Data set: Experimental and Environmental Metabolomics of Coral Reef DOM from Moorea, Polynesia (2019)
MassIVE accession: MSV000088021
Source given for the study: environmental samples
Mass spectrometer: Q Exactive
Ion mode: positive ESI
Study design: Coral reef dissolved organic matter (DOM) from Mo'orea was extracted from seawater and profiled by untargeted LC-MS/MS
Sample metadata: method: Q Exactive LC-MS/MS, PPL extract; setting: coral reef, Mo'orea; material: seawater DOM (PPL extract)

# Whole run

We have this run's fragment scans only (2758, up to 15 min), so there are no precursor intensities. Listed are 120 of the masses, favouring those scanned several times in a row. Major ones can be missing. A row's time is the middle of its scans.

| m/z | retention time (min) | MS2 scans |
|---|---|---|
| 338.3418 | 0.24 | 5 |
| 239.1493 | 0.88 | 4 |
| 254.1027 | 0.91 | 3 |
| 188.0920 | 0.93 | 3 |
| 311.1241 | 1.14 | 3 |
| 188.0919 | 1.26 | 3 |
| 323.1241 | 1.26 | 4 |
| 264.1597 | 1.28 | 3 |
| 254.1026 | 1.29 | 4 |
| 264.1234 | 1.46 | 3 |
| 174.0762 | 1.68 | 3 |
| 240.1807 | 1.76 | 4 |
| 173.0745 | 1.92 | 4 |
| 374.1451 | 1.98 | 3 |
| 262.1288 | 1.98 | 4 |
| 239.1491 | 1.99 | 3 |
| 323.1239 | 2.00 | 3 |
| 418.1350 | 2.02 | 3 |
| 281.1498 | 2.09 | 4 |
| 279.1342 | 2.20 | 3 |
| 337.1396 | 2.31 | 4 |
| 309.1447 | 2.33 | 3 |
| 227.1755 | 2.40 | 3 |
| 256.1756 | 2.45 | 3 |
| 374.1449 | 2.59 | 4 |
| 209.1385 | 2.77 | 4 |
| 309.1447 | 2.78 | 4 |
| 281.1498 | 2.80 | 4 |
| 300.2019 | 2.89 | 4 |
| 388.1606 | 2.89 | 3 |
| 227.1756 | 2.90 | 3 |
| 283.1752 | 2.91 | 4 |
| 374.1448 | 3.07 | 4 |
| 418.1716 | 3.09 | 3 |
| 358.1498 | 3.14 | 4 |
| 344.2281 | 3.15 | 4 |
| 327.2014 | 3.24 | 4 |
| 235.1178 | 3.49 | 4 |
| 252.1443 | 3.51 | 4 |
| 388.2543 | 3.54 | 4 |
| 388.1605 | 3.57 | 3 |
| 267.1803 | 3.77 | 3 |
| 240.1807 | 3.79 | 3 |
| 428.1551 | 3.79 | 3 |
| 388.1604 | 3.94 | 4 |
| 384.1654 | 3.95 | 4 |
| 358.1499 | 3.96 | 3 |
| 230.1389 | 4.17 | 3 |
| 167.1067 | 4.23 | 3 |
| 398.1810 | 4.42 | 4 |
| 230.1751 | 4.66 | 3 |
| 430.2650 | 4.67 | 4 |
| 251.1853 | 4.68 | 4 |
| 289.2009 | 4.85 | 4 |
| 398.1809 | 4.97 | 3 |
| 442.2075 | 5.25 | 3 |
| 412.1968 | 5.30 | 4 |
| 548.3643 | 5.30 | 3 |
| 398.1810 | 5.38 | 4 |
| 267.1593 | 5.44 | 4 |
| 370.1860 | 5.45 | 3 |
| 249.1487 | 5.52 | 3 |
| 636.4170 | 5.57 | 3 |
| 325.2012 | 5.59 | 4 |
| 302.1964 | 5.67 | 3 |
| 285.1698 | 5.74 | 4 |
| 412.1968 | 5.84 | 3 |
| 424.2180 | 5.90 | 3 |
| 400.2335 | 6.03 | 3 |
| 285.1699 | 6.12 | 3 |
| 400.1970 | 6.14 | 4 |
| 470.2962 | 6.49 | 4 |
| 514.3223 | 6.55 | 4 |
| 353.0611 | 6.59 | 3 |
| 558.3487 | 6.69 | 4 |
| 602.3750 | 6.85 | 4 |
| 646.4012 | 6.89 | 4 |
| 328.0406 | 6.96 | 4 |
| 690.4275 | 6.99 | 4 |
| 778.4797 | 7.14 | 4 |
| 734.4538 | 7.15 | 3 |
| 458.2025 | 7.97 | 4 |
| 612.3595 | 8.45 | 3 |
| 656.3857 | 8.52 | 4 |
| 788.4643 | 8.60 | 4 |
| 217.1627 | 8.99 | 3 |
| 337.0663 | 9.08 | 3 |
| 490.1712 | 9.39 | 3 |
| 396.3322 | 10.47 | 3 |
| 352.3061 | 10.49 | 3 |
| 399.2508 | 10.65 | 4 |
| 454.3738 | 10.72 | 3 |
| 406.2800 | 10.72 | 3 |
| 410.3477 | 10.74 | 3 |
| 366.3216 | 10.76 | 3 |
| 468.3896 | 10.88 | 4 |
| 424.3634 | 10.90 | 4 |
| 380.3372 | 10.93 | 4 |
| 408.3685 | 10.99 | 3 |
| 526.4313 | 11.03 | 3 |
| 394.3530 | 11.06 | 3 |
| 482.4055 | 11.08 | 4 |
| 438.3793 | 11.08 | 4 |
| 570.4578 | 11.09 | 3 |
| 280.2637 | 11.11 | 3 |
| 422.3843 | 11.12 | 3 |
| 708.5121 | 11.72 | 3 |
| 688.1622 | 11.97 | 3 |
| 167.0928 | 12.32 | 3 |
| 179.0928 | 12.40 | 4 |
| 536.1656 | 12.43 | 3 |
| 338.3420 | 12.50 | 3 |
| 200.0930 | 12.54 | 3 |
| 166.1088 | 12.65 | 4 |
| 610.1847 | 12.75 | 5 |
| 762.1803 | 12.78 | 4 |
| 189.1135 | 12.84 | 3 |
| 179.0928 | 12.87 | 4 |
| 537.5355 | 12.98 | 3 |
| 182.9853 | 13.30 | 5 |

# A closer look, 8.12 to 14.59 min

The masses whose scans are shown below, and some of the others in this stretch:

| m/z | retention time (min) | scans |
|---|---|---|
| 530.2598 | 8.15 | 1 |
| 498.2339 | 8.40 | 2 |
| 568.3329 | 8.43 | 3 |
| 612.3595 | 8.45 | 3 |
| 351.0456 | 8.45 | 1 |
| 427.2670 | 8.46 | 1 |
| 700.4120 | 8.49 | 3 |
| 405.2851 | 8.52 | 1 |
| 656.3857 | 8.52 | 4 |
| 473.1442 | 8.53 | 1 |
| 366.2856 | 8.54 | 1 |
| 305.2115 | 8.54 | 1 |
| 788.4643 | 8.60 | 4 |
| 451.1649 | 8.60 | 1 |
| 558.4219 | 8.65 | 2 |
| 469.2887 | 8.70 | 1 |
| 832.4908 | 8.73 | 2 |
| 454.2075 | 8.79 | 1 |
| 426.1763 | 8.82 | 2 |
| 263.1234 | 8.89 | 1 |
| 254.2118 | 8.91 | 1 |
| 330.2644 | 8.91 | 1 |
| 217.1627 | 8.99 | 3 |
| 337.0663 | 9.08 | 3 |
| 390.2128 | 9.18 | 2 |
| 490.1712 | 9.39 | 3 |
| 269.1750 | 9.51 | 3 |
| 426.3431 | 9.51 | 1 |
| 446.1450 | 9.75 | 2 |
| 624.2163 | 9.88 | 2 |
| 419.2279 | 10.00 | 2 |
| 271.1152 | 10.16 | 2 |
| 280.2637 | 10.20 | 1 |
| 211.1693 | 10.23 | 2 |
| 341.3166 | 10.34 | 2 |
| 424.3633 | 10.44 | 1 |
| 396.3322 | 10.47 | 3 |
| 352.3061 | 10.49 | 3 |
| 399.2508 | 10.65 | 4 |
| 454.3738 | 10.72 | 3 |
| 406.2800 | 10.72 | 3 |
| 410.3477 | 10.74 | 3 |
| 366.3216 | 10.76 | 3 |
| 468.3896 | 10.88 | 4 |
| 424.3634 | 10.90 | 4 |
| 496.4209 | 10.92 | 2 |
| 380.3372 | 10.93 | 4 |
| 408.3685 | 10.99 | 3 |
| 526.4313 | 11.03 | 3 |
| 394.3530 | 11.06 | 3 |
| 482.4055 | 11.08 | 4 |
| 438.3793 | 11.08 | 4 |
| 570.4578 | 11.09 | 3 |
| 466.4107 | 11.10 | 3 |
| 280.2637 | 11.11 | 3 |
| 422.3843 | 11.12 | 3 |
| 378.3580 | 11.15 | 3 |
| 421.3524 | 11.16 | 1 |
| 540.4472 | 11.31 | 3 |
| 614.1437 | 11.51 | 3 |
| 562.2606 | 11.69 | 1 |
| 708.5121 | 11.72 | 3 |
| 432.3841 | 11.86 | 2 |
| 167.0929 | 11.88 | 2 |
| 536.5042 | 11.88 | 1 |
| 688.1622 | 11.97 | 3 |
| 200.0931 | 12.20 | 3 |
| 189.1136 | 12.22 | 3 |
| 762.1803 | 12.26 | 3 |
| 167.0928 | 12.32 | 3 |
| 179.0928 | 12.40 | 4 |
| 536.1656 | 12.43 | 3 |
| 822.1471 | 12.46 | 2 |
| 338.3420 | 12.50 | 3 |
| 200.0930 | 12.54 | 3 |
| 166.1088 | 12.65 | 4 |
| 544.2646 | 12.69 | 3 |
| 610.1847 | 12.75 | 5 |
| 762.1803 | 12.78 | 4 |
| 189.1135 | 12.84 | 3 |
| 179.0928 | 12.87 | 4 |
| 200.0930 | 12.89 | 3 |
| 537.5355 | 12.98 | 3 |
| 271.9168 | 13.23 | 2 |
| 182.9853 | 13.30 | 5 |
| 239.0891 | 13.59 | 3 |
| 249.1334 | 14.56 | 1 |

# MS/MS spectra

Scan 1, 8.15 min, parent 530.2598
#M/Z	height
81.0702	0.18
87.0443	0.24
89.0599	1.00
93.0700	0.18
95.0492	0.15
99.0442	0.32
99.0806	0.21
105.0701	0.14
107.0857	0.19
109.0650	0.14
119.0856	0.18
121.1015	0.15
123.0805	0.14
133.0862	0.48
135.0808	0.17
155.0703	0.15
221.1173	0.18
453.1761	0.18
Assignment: C25H40NO11+; most likely C25H36O11 as [M+NH4]+. No structure assigned. Confidence 0.85.
Peaks:
  453.1761: C22H29O10+
  221.1173: C13H17O3+
  155.0703: C8H11O3+
  135.0808: C9H11O+
  133.0862: C6H13O3+
  123.0805: C8H11O+
  121.1015: C9H13+
  119.0856: C9H11+
  109.0650: C7H9O+
  107.0857: C8H11+
  105.0701: C8H9+
  99.0806: C6H11O+
  99.0442: C5H7O2+
  95.0492: C6H7O+
  93.0700: C7H9+
  89.0599: C4H9O2+
  87.0443: C4H7O2+
  81.0702: C6H9+

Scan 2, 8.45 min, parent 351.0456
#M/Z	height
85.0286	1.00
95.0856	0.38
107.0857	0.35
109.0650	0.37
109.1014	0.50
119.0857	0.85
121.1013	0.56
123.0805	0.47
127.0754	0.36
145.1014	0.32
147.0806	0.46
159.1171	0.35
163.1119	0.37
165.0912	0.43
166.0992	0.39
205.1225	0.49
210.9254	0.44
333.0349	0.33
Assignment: Mass differences fit H2O to 333.0349. Tentative formulas, best first: C14H16BrN4O2+, score 0.73; C17H16ClO4S+, score 0.10. If right, neutral C14H15BrN4O2, [M+H]+. If C14H16BrN4O2+: peaks explained: 333.0349 C14H14BrN4O+, 165.0912 C10H13O2+, 163.1119 C11H15O+, 159.1171 C12H15+, 147.0806 C10H11O+, 145.1014 C11H13+, 127.0754 C7H11O2+, 123.0805 C8H11O+, 121.1013 C9H13+, 119.0857 C9H11+, 109.1014 C8H13+, 109.0650 C7H9O+, 107.0857 C8H11+, 95.0856 C7H11+, 85.0286 C4H5O2+.

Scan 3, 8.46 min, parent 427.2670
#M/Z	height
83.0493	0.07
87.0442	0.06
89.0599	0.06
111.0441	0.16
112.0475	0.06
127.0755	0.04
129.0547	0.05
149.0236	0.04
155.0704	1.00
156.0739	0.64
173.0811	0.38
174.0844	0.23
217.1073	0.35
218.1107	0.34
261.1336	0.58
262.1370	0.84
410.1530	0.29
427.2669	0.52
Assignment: By mass alone: 155.0704 C8H11O3+, 111.0441 C6H7O2+, 89.0599 C4H9O2+, 87.0442 C4H7O2+, 83.0493 C5H7O+.

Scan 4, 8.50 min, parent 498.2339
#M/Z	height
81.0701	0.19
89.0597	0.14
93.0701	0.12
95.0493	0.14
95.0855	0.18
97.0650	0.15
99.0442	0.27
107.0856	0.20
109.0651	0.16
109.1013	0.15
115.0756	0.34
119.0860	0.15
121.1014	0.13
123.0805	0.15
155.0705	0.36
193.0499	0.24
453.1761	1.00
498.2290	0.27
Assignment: Tentative composition C24H36NO10+. Confidence 0.54.
Peaks:
  498.2290: precursor
  453.1761: C22H29O10+ (C2H7N lost)
  193.0499: C10H9O4+
  155.0705: C8H11O3+
  123.0805: C8H11O+
  121.1014: C9H13+
  119.0860: C9H11+
  115.0756: C6H11O2+
  109.1013: C8H13+
  109.0651: C7H9O+
  107.0856: C8H11+
  99.0442: C5H7O2+
  97.0650: C6H9O+
  95.0855: C7H11+
  95.0493: C6H7O+
  93.0701: C7H9+
  89.0597: C4H9O2+
  81.0701: C6H9+

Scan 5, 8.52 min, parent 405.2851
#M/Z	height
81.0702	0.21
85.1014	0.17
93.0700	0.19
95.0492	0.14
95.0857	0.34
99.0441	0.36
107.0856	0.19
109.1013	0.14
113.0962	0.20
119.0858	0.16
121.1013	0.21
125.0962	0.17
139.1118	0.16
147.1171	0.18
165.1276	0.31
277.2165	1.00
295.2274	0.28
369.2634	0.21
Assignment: A weak lead: MG 18:1;O3, C21H40O7, [M+H]+. Confidence 0.52.
Peaks:
  369.2634: C21H37O5+ (2 H2O lost)
  295.2274: C18H31O3+
  277.2165: C18H29O2+
  165.1276: C11H17O+
  147.1171: C11H15+
  139.1118: C9H15O+
  125.0962: C8H13O+
  121.1013: C9H13+
  119.0858: C9H11+
  113.0962: C7H13O+
  109.1013: C8H13+
  107.0856: C8H11+
  99.0441: C5H7O2+
  95.0857: C7H11+
  95.0492: C6H7O+
  93.0700: C7H9+
  85.1014: C6H13+
  81.0702: C6H9+

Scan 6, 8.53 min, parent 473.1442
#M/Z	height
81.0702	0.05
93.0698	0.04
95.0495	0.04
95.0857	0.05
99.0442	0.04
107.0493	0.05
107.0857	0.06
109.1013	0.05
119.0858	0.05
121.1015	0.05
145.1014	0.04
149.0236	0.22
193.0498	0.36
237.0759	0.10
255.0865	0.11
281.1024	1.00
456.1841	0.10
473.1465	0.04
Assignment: C24H25O10+; most likely C24H24O10 as [M+H]+. No structure assigned. Confidence 0.71.
Peaks:
  473.1465: precursor
  281.1024: C14H17O6+
  255.0865: C12H15O6+
  237.0759: C12H13O5+
  193.0498: C10H9O4+
  149.0236: C8H5O3+
  145.1014: C11H13+
  121.1015: C9H13+
  119.0858: C9H11+
  109.1013: C8H13+
  107.0857: C8H11+
  107.0493: C7H7O+
  99.0442: C5H7O2+
  95.0857: C7H11+
  93.0698: C7H9+
  81.0702: C6H9+
Chance of each structure for C24H24O10 [M+H]+:
  O=C1OCCOCCOC(=O)c2ccc(cc2)C(=O)OCCOCCOC(=O)c2ccc1cc2 18%
  O=C1OCCOCCOC(=O)c2ccccc2C(=O)OCCOCCOC(=O)c2ccccc21 18%
  O=C1OCCOCCOC(=O)c2cccc(c2)C(=O)OCCOCCOC(=O)c2cccc1c2 5%
  none of these 59%

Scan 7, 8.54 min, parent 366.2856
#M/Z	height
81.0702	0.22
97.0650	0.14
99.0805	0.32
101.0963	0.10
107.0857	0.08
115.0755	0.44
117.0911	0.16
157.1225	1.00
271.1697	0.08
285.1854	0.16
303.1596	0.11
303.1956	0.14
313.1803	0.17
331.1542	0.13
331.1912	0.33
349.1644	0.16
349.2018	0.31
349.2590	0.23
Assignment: C18H40NO6+; most likely C18H36O6 as [M+NH4]+. No structure assigned. Confidence 0.82.
Peaks:
  349.2590: C18H37O6+ (NH3 lost)
  157.1225: C9H17O2+
  117.0911: C6H13O2+
  115.0755: C6H11O2+
  107.0857: C8H11+
  101.0963: C6H13O+
  99.0805: C6H11O+
  97.0650: C6H9O+
  81.0702: C6H9+

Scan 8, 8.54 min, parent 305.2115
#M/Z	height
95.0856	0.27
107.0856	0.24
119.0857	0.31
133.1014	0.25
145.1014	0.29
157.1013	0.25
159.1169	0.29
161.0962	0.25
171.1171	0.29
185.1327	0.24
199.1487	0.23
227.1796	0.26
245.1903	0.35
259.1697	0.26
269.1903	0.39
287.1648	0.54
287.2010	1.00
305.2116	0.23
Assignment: C19H29O3+; most likely C19H28O3 as [M+H]+. No structure assigned. Confidence 0.75.
Peaks:
  305.2116: precursor
  287.2010: C19H27O2+ (H2O lost)
  269.1903: C19H25O+ (2 H2O lost)
  259.1697: C17H23O2+ (C2H6O lost)
  245.1903: C17H25O+ (C2H4O2 lost)
  227.1796: C17H23+ (C2H6O3 lost)
  199.1487: C15H19+
  185.1327: C14H17+
  171.1171: C13H15+
  161.0962: C11H13O+
  159.1169: C12H15+
  157.1013: C12H13+
  145.1014: C11H13+
  133.1014: C10H13+
  119.0857: C9H11+
  107.0856: C8H11+
  95.0856: C7H11+

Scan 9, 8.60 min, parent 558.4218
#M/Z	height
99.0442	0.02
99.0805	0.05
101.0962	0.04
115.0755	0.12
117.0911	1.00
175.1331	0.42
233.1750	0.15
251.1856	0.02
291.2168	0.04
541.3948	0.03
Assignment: [M+NH4]+ of C27H56O10; best candidate, uncertain: PPG (9), CC(O)COC(C)COC(C)COC(C)COC(C)COC(C)COC(C)COC(C)COC(C)CO. Confidence 0.67. Class: Organooxygen compounds.
Peaks:
  233.1750: C12H25O4+
  175.1331: C9H19O3+
  117.0911: C6H13O2+
  115.0755: C6H11O2+
  99.0805: C6H11O+
Chance of each structure for C27H56O10 [M+NH4]+:
  PPG (9), CC(O)COC(C)COC(C)COC(C)COC(C)COC(C)COC(C)COC(C)COC(C)CO 67%
  none of these 33%

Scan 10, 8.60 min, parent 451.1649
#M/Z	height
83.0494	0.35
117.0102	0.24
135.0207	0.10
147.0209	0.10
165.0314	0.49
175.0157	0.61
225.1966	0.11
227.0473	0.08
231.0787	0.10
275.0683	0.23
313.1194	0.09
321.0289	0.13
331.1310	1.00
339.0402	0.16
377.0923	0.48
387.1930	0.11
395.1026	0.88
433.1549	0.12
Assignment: Tentative composition C19H33O8P2+. Confidence 0.61.
Peaks:
  433.1549: C19H31O7P2+ (H2O lost)
  395.1026: C15H25O8P2+ (C4H8 lost)
  377.0923: C15H23O7P2+ (C4H10O lost)
  339.0402: C11H17O8P2+
  321.0289: C11H15O7P2+
  313.1194: C15H22O5P+
  231.0787: C10H16O4P+
  227.0473: C10H12O4P+
  175.0157: C6H8O4P+
  165.0314: C5H10O4P+
  147.0209: C5H8O3P+
  135.0207: C4H8O3P+
  83.0494: C5H7O+

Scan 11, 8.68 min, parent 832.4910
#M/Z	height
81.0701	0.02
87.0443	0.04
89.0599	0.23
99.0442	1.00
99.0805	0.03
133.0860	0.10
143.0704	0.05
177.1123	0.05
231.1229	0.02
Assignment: C38H74NO18+; most likely C38H70O18 as [M+NH4]+. No structure assigned. Confidence 0.74.
Peaks:
  177.1123: C8H17O4+
  143.0704: C7H11O3+
  133.0860: C6H13O3+
  99.0442: C5H7O2+
  89.0599: C4H9O2+

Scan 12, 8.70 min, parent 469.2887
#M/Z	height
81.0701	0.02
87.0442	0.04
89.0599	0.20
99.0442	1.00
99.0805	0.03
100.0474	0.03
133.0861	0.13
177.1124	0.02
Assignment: By mass alone: 133.0861 C6H13O3+, 99.0442 C5H7O2+, 89.0599 C4H9O2+.

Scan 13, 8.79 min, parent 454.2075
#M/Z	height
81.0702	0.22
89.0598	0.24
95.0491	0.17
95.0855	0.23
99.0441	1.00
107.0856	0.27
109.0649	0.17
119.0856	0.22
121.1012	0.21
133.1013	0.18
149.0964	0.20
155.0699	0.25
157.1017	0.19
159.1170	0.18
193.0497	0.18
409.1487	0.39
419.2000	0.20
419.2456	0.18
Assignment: C22H32NO9+; most likely C22H28O9 as [M+NH4]+. No structure assigned. Confidence 0.81.
Peaks:
  409.1487: C20H25O9+ (C2H7N lost)
  193.0497: C10H9O4+
  159.1170: C12H15+
  157.1017: C12H13+
  155.0699: C8H11O3+
  149.0964: C10H13O+
  133.1013: C10H13+
  121.1012: C9H13+
  119.0856: C9H11+
  109.0649: C7H9O+
  107.0856: C8H11+
  99.0441: C5H7O2+
  95.0855: C7H11+
  95.0491: C6H7O+
  89.0598: C4H9O2+
  81.0702: C6H9+

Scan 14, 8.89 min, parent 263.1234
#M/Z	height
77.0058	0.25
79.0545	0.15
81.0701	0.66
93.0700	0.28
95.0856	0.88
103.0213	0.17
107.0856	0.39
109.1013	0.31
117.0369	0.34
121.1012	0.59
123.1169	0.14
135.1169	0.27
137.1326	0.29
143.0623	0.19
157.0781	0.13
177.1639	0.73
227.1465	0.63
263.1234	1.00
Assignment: Tentative composition C13H24ClOS+. Confidence 0.53.
Peaks:
  263.1234: precursor
  227.1465: C13H23OS+ (HCl lost)
  177.1639: C13H21+
  157.0781: C9H14Cl+
  143.0623: C8H12Cl+
  137.1326: C10H17+
  135.1169: C10H15+
  123.1169: C9H15+
  121.1012: C9H13+
  117.0369: C5H9OS+
  109.1013: C8H13+
  107.0856: C8H11+
  103.0213: C4H7OS+
  95.0856: C7H11+
  93.0700: C7H9+
  81.0701: C6H9+
  79.0545: C6H7+
  77.0058: C2H5OS+

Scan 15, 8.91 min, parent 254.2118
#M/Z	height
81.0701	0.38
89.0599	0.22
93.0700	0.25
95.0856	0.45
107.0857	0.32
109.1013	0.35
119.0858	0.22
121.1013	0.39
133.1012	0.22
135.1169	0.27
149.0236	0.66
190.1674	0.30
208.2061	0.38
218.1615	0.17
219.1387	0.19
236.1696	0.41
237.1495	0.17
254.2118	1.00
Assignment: The ion is C15H28NO2+. Confidence 0.99.
Peaks:
  254.2118: precursor
  208.2061: C14H26N+ (CH2O2 lost)
  135.1169: C10H15+
  133.1012: C10H13+
  121.1013: C9H13+
  119.0858: C9H11+
  109.1013: C8H13+
  107.0857: C8H11+
  95.0856: C7H11+
  93.0700: C7H9+
  81.0701: C6H9+

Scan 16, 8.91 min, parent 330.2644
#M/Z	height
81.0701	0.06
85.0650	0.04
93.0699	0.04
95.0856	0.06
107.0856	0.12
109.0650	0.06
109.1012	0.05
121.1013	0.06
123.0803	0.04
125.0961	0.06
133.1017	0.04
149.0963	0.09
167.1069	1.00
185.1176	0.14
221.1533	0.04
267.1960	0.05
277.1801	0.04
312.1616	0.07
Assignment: C18H36NO4+; most likely C18H32O4 as [M+NH4]+. No structure assigned. Confidence 0.78.
Peaks:
  267.1960: C16H27O3+
  185.1176: C10H17O3+
  167.1069: C10H15O2+
  149.0963: C10H13O+
  133.1017: C10H13+
  125.0961: C8H13O+
  123.0803: C8H11O+
  121.1013: C9H13+
  109.1012: C8H13+
  109.0650: C7H9O+
  107.0856: C8H11+
  95.0856: C7H11+
  93.0699: C7H9+
  85.0650: C5H9O+
  81.0701: C6H9+

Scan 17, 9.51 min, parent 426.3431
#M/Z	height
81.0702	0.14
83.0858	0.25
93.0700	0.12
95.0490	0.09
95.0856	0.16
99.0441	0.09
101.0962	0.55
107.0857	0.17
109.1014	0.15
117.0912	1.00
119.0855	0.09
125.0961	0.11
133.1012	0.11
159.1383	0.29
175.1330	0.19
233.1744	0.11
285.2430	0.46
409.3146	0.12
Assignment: By mass alone: 159.1383 C9H19O2+, 133.1012 C10H13+, 125.0961 C8H13O+, 119.0855 C9H11+, 117.0912 C6H13O2+, 109.1014 C8H13+, 107.0857 C8H11+, 101.0962 C6H13O+, 99.0441 C5H7O2+, 95.0856 C7H11+, 95.0490 C6H7O+, 93.0700 C7H9+, 83.0858 C6H11+, 81.0702 C6H9+.

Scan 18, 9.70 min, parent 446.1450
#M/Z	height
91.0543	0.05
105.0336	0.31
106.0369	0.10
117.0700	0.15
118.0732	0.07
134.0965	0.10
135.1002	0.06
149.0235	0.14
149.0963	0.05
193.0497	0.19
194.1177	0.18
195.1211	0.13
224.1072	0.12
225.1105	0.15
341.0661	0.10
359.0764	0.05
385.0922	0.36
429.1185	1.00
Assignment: C22H24NO9+; most likely C22H20O9 as [M+NH4]+. No structure assigned. Confidence 0.92. Class: Carboxylic acids and derivatives. A better scan would help confirm this.
Peaks:
  429.1185: C22H21O9+ (NH3 lost)
  385.0922: C20H17O8+ (C2H7NO lost)
  359.0764: C18H15O8+ (C4H9NO lost)
  341.0661: C18H13O7+
  224.1072: C15H14NO+
  194.1177: C11H16NO2+
  193.0497: C10H9O4+
  149.0963: C10H13O+
  149.0235: C8H5O3+
  117.0700: C9H9+
  105.0336: C7H5O+
  91.0543: C7H7+
Chance of each structure for C22H20O9 [M+NH4]+:
  O=C1OCCOCCOC(=O)c2ccc(cc2)C(=O)OCCOC(=O)c2ccc1cc2 23%
  O=C1OCCOCCOC(=O)c2cccc(c2)C(=O)OCCOC(=O)c2cccc1c2 11%
  O=C1OCCOCCOC(=O)c2ccccc2C(=O)OCCOC(=O)c2ccccc21 8%
  none of these 58%

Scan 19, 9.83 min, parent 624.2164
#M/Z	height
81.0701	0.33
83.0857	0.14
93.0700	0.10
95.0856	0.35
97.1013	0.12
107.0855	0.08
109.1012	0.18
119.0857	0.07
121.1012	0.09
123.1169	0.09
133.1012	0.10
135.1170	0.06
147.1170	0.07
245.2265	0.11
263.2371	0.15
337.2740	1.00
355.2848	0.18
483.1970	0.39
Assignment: Mass differences fit C2H8NO4P to 483.1970. By mass alone: 147.1170 C11H15+, 135.1170 C10H15+, 133.1012 C10H13+, 123.1169 C9H15+, 121.1012 C9H13+, 119.0857 C9H11+, 109.1012 C8H13+, 107.0855 C8H11+, 97.1013 C7H13+, 95.0856 C7H11+, 93.0700 C7H9+, 83.0857 C6H11+, 81.0701 C6H9+. Tentative formulas, best first: C25H38NO17+, score 0.21.

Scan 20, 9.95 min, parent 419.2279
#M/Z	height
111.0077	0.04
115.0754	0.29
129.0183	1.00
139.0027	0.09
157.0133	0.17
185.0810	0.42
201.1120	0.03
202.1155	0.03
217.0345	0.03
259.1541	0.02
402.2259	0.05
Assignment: [M+H]+ of C20H34O9; a weak lead is CCCCOC(=O)COC(=O)CC(O)(CC(=O)OCCCC)C(=O)OCCCC or something close to it. Confidence 0.51. Class: Carboxylic acids and derivatives.
Peaks:
  185.0810: C9H13O4+
  157.0133: C6H5O5+
  129.0183: C5H5O4+
  115.0754: C6H11O2+

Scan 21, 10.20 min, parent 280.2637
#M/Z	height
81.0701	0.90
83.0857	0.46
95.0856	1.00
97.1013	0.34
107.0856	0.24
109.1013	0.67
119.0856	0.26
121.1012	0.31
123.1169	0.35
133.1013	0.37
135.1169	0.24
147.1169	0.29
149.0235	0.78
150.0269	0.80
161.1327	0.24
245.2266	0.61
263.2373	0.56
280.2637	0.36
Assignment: A weak lead: FA 18:2 amide, C18H33NO, [M+H]+. Confidence 0.60.
Peaks:
  280.2637: precursor
  263.2373: C18H31O+ (NH3 lost)
  245.2266: C18H29+ (H2O + NH3 lost)
  147.1169: C11H15+
  135.1169: C10H15+
  133.1013: C10H13+
  123.1169: C9H15+
  121.1012: C9H13+
  119.0856: C9H11+
  109.1013: C8H13+
  107.0856: C8H11+
  97.1013: C7H13+
  95.0856: C7H11+
  83.0857: C6H11+
  81.0701: C6H9+

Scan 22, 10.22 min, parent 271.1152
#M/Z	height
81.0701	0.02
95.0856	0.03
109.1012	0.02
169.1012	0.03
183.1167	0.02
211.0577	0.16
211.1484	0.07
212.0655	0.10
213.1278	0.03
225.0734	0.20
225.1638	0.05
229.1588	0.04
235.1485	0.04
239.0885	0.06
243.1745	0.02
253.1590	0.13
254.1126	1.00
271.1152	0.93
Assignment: Mass differences fit C2H6O to 225.0734. Tentative formulas, best first: C17H19OS+, score 0.70. If C17H19OS+: fragment formulas: 239.0885 C16H15S+, 225.0734 C15H13S+, 211.1484 C16H19+, 211.0577 C14H11S+.

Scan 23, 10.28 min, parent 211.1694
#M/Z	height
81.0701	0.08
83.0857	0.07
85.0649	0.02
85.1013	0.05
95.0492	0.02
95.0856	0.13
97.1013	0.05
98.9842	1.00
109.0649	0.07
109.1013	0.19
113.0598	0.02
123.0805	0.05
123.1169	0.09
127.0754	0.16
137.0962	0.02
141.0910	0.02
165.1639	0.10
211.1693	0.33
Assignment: C13H23O2+; most likely C13H22O2 as [M+H]+. No structure assigned. Some main peaks are unassigned, so the spectrum may be mixed.

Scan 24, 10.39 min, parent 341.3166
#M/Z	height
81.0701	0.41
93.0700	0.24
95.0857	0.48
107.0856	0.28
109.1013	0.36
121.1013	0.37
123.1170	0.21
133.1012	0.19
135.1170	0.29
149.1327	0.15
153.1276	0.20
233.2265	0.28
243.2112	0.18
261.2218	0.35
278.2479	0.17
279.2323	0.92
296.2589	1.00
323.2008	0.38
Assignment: Tentative composition C20H41N2O2+. This ion alone may not settle the call. Confidence 0.90.
Peaks:
  296.2589: C18H34NO2+ (C2H7N lost)
  278.2479: C18H32NO+
  233.2265: C17H29+
  153.1276: C10H17O+
  149.1327: C11H17+
  135.1170: C10H15+
  133.1012: C10H13+
  123.1170: C9H15+
  121.1013: C9H13+
  109.1013: C8H13+
  107.0856: C8H11+
  95.0857: C7H11+
  93.0700: C7H9+
  81.0701: C6H9+

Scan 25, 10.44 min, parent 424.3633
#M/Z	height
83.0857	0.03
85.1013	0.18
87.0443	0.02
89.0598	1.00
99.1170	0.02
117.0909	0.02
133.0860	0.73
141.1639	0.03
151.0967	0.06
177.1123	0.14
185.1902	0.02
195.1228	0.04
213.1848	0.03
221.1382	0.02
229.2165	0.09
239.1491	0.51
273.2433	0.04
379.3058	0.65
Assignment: [M+NH4]+ of C22H46O6; a weak lead is Laureth-5, CCCCCCCCCCCCOCCOCCOCCOCCOCCO or something close to it. Confidence 0.69. Class: Organooxygen compounds.
Peaks:
  379.3058: C20H43O6+ (C2H7N lost)
  239.1491: C10H23O6+
  229.2165: C14H29O2+
  195.1228: C8H19O5+
  151.0967: C6H15O4+
  85.1013: C6H13+

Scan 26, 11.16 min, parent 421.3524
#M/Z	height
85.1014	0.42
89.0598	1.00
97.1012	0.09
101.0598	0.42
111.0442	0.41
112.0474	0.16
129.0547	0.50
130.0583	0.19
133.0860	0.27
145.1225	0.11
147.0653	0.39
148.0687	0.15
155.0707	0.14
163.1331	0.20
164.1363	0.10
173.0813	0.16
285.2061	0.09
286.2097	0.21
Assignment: Tentative composition C23H49O6+. Confidence 0.52.
Peaks:
  173.0813: C8H13O4+
  163.1331: C8H19O3+
  155.0707: C8H11O3+
  147.0653: C6H11O4+
  145.1225: C8H17O2+
  129.0547: C6H9O3+
  111.0442: C6H7O2+
  101.0598: C5H9O2+
  97.1012: C7H13+
  85.1014: C6H13+

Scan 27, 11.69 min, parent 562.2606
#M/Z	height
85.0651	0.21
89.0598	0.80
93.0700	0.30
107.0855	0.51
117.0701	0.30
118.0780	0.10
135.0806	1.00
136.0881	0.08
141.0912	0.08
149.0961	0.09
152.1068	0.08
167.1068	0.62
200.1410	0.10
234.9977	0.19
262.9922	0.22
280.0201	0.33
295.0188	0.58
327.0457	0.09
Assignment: By mass alone: 149.0961 C10H13O+, 141.0912 C8H13O2+, 135.0806 C9H11O+, 117.0701 C9H9+, 107.0855 C8H11+, 93.0700 C7H9+, 89.0598 C4H9O2+, 85.0651 C5H9O+. Tentative formulas, best first: C24H40N3O12+, score 0.21.

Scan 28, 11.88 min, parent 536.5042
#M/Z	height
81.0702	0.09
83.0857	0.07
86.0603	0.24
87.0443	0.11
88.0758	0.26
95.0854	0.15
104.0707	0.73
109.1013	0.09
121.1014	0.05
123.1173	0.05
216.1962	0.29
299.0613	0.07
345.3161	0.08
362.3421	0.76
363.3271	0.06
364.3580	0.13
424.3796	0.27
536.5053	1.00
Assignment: Tentative composition C34H66NO3+. Confidence 0.86.
Peaks:
  536.5053: precursor
  424.3796: C26H50NO3+
  364.3580: C24H46NO+
  363.3271: C24H43O2+
  362.3421: C24H44NO+
  216.1962: C12H26NO2+
  123.1173: C9H15+
  121.1014: C9H13+
  109.1013: C8H13+
  104.0707: C4H10NO2+
  95.0854: C7H11+
  88.0758: C4H10NO+
  87.0443: C4H7O2+
  86.0603: C4H8NO+
  83.0857: C6H11+
  81.0702: C6H9+

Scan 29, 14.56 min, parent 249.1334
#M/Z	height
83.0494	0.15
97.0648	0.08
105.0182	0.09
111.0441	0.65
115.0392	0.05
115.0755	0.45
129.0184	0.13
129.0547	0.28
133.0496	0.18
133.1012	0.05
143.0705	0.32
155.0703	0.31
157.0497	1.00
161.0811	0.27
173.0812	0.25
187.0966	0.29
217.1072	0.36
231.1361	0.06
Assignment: C11H21O6+; most likely C11H20O6 as [M+H]+. No structure assigned. Confidence 0.94.
Peaks:
  217.1072: C10H17O5+ (CH4O lost)
  187.0966: C9H15O4+ (C2H6O2 lost)
  173.0812: C8H13O4+ (C3H8O2 lost)
  161.0811: C7H13O4+ (C4H8O2 lost)
  155.0703: C8H11O3+
  143.0705: C7H11O3+
  133.1012: C10H13+
  133.0496: C5H9O4+
  129.0547: C6H9O3+
  129.0184: C5H5O4+
  115.0755: C6H11O2+
  115.0392: C5H7O3+
  111.0441: C6H7O2+
  105.0182: C3H5O4+
  97.0648: C6H9O+
  83.0494: C5H7O+
Chance of each structure for C11H20O6 [M+H]+:
  6-O-[2-(2-hydroxyethoxy)ethyl] 1-O-methyl hexanedioate, COC(=O)CCCCC(=O)OCCOCCO (in silico) 13%
  O=C(O)CCCCCC(=O)OCCOCCO (in silico) 4%
  none of these 83%

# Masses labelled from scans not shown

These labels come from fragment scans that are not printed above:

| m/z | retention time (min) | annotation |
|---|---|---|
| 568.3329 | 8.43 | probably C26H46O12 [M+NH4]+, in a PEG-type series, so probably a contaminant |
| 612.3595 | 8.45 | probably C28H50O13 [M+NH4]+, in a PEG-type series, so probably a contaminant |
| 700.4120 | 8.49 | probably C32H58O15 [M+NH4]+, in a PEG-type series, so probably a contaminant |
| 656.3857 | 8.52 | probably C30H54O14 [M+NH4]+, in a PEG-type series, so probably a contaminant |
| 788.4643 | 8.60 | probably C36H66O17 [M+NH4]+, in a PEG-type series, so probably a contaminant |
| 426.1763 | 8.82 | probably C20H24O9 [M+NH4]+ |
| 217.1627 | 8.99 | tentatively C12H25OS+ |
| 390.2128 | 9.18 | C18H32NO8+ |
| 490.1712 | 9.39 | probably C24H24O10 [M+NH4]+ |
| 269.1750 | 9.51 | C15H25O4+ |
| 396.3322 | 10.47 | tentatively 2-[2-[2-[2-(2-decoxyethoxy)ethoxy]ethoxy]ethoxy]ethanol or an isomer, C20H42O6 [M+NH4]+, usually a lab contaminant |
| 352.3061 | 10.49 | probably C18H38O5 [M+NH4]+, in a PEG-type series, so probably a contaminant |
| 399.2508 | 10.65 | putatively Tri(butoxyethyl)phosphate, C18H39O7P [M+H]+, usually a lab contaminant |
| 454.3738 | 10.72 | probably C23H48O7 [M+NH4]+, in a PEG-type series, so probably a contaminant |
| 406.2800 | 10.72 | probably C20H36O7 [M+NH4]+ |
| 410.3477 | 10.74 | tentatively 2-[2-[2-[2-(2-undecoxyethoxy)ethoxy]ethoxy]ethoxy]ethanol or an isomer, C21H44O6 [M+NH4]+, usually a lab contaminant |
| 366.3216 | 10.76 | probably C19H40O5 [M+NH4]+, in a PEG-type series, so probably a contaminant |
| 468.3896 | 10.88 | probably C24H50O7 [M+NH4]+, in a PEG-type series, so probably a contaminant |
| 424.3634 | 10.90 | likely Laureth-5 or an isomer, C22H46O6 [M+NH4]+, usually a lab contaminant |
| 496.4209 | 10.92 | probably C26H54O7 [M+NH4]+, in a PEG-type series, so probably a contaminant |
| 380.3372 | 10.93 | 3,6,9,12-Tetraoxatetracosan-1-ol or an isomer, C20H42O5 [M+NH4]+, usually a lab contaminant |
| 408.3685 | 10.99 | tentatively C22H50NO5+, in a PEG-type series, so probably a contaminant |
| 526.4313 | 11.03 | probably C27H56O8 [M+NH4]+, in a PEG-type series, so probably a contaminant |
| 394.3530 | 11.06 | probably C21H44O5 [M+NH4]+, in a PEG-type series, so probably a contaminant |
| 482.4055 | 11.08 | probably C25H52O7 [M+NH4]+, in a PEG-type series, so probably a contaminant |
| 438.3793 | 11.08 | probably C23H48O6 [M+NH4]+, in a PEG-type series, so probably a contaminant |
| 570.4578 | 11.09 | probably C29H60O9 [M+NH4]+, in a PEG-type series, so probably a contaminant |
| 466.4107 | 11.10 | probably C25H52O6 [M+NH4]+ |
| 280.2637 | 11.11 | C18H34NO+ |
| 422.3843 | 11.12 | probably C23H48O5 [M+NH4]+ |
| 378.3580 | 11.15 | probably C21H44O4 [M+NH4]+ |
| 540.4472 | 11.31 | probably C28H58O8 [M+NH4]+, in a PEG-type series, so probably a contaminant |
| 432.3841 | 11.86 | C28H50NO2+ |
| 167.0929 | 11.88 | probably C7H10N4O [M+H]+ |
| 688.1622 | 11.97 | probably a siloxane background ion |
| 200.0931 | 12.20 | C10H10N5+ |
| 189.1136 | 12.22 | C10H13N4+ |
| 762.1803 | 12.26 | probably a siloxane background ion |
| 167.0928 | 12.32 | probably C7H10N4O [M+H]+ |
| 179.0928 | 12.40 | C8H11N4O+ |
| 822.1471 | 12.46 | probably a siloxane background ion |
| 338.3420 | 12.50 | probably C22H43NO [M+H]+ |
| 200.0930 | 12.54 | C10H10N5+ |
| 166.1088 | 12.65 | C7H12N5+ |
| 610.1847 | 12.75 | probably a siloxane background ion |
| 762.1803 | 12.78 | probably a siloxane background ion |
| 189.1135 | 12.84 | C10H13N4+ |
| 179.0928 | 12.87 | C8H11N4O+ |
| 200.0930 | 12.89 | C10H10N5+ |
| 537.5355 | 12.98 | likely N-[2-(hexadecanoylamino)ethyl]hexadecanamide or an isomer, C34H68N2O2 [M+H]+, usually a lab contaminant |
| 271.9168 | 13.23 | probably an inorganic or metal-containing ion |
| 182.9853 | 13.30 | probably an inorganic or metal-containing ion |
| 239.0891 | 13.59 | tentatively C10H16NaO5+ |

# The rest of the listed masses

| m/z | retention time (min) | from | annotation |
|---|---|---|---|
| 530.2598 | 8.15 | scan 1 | probably C25H36O11 [M+NH4]+ |
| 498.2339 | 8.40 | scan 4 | tentatively C24H36NO10+ |
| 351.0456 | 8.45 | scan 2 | unlabelled |
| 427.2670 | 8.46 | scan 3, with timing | probably [M+Na]+ of the molecule that gives 405.2851 (tentatively MG 18:1;O3) |
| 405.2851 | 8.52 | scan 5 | tentatively MG 18:1;O3, C21H40O7 [M+H]+ |
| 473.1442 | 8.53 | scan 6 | probably C24H24O10 [M+H]+ |
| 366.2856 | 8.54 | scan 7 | probably C18H36O6 [M+NH4]+ |
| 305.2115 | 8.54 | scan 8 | probably C19H28O3 [M+H]+ |
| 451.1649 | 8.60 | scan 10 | tentatively C19H33O8P2+ |
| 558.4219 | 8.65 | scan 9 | tentatively PPG (9), C27H56O10 [M+NH4]+, usually a lab contaminant |
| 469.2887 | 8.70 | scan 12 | unlabelled |
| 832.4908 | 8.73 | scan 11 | probably C38H70O18 [M+NH4]+, in a PEG-type series, so probably a contaminant |
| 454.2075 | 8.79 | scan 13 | probably C22H28O9 [M+NH4]+ |
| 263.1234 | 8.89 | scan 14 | tentatively C13H24ClOS+ |
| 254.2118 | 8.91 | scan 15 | C15H28NO2+ |
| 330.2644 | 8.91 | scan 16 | probably C18H32O4 [M+NH4]+ |
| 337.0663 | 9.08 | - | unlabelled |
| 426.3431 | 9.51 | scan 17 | unlabelled |
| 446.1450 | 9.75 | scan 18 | probably C22H20O9 [M+NH4]+ |
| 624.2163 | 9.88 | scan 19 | unlabelled |
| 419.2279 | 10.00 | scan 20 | tentatively CCCCOC(=O)COC(=O)CC(O)(CC(=O)OCCCC)C(=O)OCCCC or an isomer, C20H34O9 [M+H]+, usually a lab contaminant |
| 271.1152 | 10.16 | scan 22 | unlabelled |
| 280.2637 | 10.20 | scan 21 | tentatively FA 18:2 amide, C18H33NO [M+H]+ |
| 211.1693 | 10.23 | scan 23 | probably C13H22O2 [M+H]+ (the spectrum may be mixed) |
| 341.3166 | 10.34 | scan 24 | tentatively C20H41N2O2+ |
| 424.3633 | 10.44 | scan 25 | tentatively Laureth-5 or an isomer, C22H46O6 [M+NH4]+, usually a lab contaminant |
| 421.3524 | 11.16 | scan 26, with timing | probably [M+H]+ of the molecule that gives 438.3793 (C23H48O6), in a PEG-type series, so probably a contaminant |
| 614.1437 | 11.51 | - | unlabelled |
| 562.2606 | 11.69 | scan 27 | unlabelled |
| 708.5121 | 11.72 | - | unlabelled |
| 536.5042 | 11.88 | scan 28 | tentatively C34H66NO3+ |
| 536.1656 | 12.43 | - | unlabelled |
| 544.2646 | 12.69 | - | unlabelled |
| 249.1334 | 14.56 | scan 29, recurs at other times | probably C11H20O6 [M+H]+ (perhaps background, or a peak's tail) |

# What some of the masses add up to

- At 8.52 min, 2 masses probably come from one molecule, tentatively MG 18:1;O3 (C21H40O7): 405.2851 [M+H]+ and 427.2670 [M+Na]+.
- At 11.08 min, 2 masses probably come from one molecule, C23H48O6, in a PEG-type series, so probably a contaminant: 438.3793 [M+NH4]+ and 421.3524 [M+H]+.